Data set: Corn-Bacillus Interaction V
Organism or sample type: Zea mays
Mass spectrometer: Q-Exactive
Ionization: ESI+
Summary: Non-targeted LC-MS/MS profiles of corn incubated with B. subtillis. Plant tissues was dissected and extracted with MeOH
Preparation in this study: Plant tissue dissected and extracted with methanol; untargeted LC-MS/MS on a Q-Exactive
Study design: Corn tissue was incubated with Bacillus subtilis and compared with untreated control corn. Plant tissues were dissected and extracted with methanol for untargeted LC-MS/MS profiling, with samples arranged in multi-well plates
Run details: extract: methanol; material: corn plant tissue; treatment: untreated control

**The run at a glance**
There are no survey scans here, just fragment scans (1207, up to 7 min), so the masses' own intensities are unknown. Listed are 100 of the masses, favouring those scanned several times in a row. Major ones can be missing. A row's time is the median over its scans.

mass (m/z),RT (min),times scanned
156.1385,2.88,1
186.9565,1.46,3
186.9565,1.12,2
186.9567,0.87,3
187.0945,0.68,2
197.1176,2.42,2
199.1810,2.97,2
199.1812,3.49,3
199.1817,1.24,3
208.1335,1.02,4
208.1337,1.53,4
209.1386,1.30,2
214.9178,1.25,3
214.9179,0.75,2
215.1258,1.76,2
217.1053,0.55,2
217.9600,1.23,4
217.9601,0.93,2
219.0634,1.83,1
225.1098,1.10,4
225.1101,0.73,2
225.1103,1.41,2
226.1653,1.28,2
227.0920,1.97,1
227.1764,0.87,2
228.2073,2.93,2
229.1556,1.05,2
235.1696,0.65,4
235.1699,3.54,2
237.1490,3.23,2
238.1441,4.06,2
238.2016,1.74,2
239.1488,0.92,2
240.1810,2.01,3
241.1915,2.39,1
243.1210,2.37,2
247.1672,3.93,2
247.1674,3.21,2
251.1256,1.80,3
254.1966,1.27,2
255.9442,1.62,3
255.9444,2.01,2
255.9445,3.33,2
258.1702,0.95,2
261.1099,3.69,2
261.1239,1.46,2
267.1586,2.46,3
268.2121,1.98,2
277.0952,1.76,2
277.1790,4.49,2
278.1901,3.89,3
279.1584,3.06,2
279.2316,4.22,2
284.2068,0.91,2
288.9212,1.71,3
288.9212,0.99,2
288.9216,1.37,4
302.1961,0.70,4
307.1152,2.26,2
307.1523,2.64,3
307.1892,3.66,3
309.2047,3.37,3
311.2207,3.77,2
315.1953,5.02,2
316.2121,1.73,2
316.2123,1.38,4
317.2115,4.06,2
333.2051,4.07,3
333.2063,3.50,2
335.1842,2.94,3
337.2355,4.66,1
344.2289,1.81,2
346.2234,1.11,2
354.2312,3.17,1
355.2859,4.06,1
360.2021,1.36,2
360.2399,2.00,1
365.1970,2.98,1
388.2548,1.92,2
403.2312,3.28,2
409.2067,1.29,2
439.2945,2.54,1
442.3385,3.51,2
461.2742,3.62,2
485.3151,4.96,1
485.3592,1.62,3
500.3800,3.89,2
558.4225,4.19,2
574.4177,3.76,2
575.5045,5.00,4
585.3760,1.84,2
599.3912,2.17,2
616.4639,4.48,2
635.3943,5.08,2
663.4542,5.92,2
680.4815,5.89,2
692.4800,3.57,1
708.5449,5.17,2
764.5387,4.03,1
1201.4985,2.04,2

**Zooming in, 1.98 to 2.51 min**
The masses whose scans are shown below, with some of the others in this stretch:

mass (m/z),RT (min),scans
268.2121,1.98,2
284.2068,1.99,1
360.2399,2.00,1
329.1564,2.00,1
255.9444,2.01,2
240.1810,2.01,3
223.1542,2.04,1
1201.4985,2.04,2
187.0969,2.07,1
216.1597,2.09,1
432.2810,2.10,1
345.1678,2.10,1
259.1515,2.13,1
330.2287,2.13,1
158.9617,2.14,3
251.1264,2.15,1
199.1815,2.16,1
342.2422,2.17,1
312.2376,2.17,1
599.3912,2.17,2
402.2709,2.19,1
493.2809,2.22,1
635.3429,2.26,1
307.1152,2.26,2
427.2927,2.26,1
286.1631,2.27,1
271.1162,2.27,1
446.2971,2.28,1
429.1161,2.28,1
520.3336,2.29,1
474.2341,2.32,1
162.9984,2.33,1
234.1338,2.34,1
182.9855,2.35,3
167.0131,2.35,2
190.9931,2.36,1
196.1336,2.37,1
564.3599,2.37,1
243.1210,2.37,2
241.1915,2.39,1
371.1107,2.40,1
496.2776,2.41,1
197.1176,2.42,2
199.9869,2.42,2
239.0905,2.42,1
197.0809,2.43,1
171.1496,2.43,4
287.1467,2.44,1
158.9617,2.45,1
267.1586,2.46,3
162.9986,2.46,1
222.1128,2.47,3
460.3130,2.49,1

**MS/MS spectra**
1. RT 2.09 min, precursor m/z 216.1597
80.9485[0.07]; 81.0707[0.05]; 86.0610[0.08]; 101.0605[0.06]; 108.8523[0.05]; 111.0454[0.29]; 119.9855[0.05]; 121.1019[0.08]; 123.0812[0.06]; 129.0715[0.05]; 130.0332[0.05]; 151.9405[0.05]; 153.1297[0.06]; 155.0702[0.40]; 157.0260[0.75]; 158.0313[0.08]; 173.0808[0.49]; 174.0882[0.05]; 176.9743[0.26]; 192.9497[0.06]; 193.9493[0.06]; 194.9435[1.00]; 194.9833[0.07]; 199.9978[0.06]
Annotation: Ion formula probably C11H22NO3+. This scan alone may not settle the call. Much of the strong signal is not assigned to this ion.

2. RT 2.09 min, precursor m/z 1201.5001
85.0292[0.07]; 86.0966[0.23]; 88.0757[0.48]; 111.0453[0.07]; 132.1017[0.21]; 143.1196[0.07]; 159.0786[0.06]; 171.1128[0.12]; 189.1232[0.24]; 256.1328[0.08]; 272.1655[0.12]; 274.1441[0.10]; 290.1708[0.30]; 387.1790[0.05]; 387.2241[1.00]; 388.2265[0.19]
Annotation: Small ions: 88.0757 C4H10NO+, 86.0966 C5H12N+, 85.0292 C4H5O2+.

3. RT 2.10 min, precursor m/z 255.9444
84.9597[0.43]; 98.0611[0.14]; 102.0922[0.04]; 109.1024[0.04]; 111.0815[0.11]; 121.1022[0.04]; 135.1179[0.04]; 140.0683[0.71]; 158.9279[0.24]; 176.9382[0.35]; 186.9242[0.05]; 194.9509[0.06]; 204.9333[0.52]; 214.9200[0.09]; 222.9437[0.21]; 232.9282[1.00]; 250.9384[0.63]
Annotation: Likely inorganic or metal-containing ion.

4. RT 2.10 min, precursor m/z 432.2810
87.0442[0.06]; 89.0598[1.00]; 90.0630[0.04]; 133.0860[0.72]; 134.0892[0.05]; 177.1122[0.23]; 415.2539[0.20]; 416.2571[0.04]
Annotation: Mass differences fit NH3 to 415.2539. Fragments: 177.1122 C8H17O4+, 133.0860 C6H13O3+, 89.0598 C4H9O2+. Likely Nonaethylene glycol, OCCOCCOCCOCCOCCOCCOCCOCCOCCO (C18H38O10, [M+NH4]+). Likely class: Organooxygen compounds.
Structure candidates for C18H38O10 [M+NH4]+, most likely first:
  Nonaethylene glycol, OCCOCCOCCOCCOCCOCCOCCOCCOCCO 88%
  something else 12%

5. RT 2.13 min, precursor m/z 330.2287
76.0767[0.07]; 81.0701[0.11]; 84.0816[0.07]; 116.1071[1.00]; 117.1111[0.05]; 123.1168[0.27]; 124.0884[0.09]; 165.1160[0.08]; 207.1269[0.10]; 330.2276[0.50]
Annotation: Likely formula C17H31NO5 ([M+H]+, ion C17H32NO5+). This scan alone may not settle the call.

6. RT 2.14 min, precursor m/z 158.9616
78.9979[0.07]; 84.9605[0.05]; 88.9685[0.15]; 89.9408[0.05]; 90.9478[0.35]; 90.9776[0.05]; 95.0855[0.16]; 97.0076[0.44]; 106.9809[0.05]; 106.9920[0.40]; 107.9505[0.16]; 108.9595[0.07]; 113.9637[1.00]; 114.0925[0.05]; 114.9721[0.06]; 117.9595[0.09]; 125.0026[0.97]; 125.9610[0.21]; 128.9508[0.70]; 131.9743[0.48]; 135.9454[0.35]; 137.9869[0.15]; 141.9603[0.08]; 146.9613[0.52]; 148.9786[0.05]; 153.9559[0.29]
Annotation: Likely salt cluster ion.

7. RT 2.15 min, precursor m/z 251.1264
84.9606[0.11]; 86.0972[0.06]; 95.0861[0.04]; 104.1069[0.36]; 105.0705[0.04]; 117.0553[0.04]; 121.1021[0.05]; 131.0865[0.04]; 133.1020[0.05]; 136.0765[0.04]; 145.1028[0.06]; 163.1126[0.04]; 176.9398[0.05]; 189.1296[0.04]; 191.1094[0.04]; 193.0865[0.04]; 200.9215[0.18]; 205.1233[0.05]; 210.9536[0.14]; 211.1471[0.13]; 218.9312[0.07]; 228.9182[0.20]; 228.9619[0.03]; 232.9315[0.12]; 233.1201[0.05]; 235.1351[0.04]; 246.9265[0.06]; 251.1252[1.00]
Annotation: Small ions: 121.1021 C9H13+, 117.0553 C5H9O3+, 104.1069 C5H14NO+, 95.0861 C7H11+, 86.0972 C5H12N+.

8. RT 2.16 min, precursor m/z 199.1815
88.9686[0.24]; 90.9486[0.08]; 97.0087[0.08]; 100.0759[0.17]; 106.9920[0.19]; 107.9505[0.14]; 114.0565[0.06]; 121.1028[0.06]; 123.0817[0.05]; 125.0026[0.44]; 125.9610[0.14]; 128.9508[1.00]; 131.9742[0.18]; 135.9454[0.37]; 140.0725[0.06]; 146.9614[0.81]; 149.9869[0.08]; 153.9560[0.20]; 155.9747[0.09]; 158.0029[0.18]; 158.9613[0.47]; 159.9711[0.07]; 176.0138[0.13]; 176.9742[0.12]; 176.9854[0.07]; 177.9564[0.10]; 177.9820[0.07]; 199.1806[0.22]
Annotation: Ion formula probably C11H23N2O+. This spectrum alone may not be enough to confirm it. Much of the strong signal is not assigned to this ion.

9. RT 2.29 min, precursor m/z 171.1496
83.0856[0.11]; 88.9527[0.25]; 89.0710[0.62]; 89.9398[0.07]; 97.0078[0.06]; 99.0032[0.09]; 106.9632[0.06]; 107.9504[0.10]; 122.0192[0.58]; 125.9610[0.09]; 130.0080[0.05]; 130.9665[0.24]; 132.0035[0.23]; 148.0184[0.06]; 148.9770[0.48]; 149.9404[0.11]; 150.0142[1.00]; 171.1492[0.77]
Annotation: Ion formula probably C9H19N2O+. This spectrum alone may not be enough to confirm it. Much of the strong signal is not assigned to this ion.

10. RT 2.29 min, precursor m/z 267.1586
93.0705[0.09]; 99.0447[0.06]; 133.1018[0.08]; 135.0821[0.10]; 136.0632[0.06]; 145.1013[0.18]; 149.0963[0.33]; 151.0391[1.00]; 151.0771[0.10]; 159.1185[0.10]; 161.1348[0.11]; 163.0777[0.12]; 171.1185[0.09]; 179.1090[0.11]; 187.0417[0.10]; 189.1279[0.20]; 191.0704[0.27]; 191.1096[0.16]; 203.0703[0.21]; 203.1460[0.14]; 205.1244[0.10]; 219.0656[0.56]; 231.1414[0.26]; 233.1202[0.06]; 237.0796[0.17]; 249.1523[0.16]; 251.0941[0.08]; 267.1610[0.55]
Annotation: Assigned ions: 189.1279 C13H17O+, 151.0391 C8H7O3+, 149.0963 C10H13O+, 145.1013 C11H13+, 133.1018 C10H13+, 93.0705 C7H9+. Ion formula probably C15H23O4+.

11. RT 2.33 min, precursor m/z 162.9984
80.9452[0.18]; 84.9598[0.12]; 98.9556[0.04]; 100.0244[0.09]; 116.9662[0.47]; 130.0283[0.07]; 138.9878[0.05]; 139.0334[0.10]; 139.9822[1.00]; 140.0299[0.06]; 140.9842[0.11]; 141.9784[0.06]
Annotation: Likely inorganic or metal-containing ion.

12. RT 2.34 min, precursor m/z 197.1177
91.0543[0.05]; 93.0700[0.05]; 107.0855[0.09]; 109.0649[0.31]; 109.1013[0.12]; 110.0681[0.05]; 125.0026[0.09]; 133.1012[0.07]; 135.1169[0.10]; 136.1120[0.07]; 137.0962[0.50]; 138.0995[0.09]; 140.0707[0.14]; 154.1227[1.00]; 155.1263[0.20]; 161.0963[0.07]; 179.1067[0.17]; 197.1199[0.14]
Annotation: Mass differences fit H2O to 179.1067, C2H4O2 to 137.0962. Assigned ions: 179.1067 C11H15O2+, 137.0962 C9H13O+, 135.1169 C10H15+, 109.1013 C8H13+, 109.0649 C7H9O+, 107.0855 C8H11+. Likely formula C11H16O3 ([M+H]+, ion C11H17O3+).

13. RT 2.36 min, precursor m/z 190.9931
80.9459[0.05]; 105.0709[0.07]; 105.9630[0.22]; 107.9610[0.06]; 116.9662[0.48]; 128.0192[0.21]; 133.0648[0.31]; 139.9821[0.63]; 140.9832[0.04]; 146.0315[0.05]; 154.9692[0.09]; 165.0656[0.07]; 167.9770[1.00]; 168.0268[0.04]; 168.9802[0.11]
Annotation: Likely inorganic or metal-containing ion.

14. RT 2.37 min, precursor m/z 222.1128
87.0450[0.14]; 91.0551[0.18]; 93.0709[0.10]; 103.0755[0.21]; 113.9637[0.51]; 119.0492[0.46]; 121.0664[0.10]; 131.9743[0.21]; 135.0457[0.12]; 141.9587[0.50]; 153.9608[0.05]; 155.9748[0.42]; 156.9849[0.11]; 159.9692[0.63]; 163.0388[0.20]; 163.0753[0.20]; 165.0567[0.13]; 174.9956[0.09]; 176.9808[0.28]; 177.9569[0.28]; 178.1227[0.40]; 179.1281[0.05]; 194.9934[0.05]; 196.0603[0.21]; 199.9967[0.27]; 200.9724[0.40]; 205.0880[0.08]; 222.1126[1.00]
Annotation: Mass differences fit CO2 to 178.1227, C3H9N to 163.0388, C5H7NO3 to 93.0709. Ion formula C12H16NO3+; adduct and structure open. This scan alone may not settle the call. Much of the strong signal is not assigned to this ion.

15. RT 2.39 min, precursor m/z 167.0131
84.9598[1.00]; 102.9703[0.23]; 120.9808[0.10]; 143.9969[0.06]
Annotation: Likely inorganic or metal-containing ion.

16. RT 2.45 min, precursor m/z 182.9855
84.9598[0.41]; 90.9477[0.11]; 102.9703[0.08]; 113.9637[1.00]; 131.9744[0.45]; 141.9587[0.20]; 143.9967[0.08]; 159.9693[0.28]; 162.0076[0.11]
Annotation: Likely inorganic or metal-containing ion.

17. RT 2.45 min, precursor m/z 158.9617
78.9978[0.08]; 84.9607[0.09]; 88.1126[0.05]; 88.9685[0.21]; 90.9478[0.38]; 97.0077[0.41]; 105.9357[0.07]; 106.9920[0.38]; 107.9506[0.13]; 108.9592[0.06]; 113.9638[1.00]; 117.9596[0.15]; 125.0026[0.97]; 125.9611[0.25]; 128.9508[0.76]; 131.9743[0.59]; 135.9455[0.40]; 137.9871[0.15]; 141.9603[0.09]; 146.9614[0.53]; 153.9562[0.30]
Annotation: Likely salt cluster ion.

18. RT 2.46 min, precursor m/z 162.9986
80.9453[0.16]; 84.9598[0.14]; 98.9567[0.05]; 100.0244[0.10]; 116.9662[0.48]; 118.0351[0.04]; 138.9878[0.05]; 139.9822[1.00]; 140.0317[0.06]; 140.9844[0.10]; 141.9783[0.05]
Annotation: Likely inorganic or metal-containing ion.

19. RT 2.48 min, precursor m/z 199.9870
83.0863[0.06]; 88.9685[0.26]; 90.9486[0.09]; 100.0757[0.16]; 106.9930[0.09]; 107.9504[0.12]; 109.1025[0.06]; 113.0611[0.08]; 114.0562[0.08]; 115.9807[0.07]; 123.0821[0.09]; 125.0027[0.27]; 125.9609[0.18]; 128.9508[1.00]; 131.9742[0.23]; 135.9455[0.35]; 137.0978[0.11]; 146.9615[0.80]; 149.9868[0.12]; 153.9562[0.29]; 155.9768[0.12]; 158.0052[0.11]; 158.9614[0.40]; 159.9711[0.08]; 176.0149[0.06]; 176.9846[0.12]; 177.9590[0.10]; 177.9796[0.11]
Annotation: Likely inorganic or metal-containing ion.

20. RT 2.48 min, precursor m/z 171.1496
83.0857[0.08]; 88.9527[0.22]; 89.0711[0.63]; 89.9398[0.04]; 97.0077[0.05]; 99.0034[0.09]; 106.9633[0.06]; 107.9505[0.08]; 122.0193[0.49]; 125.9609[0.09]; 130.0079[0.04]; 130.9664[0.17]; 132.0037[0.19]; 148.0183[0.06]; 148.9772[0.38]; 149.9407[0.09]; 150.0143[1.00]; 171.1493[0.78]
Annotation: Ion formula probably C9H19N2O+. This ion alone may not settle the call. Much of the strong signal is not assigned to this ion.

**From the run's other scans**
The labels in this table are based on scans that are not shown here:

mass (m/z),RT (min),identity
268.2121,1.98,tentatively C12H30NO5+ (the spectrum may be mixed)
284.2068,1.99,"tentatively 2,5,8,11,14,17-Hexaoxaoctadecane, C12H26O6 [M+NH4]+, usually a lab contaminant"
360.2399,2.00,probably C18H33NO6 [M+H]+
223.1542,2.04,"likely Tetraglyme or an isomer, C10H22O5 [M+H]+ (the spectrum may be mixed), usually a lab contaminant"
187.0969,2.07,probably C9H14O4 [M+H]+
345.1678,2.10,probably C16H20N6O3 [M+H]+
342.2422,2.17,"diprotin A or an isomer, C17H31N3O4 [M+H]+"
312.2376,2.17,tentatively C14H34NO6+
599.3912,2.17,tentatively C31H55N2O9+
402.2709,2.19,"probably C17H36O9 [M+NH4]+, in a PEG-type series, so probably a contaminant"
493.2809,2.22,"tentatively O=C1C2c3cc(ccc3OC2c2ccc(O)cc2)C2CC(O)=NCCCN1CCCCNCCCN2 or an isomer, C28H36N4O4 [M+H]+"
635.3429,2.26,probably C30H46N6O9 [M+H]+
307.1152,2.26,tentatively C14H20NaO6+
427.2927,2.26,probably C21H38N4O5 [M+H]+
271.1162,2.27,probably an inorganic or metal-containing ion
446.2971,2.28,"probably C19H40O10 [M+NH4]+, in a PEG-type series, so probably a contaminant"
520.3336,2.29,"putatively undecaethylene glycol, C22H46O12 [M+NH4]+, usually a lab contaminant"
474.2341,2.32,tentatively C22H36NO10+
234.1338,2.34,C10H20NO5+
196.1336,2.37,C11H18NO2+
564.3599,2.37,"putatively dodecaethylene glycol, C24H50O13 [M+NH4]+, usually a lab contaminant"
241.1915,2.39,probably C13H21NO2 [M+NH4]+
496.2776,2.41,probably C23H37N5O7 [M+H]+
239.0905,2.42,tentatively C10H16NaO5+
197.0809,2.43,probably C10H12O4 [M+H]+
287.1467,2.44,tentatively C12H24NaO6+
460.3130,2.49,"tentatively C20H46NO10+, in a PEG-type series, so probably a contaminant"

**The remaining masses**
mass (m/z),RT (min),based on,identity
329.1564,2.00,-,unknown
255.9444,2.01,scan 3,probably an inorganic or metal-containing ion
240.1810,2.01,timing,"probably [M+NH4]+ of the molecule that gives 223.1542 (likely Tetraglyme or an isomer), usually a lab contaminant"
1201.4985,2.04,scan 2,unknown
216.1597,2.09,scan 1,tentatively C11H22NO3+ (the spectrum may be mixed)
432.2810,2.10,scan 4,"likely Nonaethylene glycol, C18H38O10 [M+NH4]+, usually a lab contaminant"
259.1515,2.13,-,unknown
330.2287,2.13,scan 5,probably C17H31NO5 [M+H]+
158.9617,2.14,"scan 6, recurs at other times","probably a salt cluster ion (perhaps background, or a peak's tail)"
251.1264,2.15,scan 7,unknown
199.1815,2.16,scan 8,tentatively C11H23N2O+ (the spectrum may be mixed)
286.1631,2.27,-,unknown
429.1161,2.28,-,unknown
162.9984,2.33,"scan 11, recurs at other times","probably an inorganic or metal-containing ion (perhaps background, or a peak's tail)"
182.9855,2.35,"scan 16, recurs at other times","probably an inorganic or metal-containing ion (perhaps background, or a peak's tail)"
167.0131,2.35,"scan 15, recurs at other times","probably an inorganic or metal-containing ion (perhaps background, or a peak's tail)"
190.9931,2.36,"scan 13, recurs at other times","probably an inorganic or metal-containing ion (perhaps background, or a peak's tail)"
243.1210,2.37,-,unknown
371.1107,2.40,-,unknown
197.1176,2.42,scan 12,probably C11H16O3 [M+H]+
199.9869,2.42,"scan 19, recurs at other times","probably an inorganic or metal-containing ion (perhaps background, or a peak's tail)"
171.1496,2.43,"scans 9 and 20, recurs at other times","tentatively C9H19N2O+ (the spectrum may be mixed) (perhaps background, or a peak's tail)"
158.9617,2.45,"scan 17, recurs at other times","probably a salt cluster ion (perhaps background, or a peak's tail)"
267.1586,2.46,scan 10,tentatively C15H23O4+
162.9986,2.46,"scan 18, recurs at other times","probably an inorganic or metal-containing ion (perhaps background, or a peak's tail)"
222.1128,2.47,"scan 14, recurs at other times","probably C12H16NO3+ (the spectrum may be mixed) (perhaps background, or a peak's tail)"

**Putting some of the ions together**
- At 2.04 min, 2 masses probably come from one molecule, likely Tetraglyme or an isomer (C10H22O5), usually a lab contaminant: 223.1542 [M+H]+ and 240.1810 [M+NH4]+.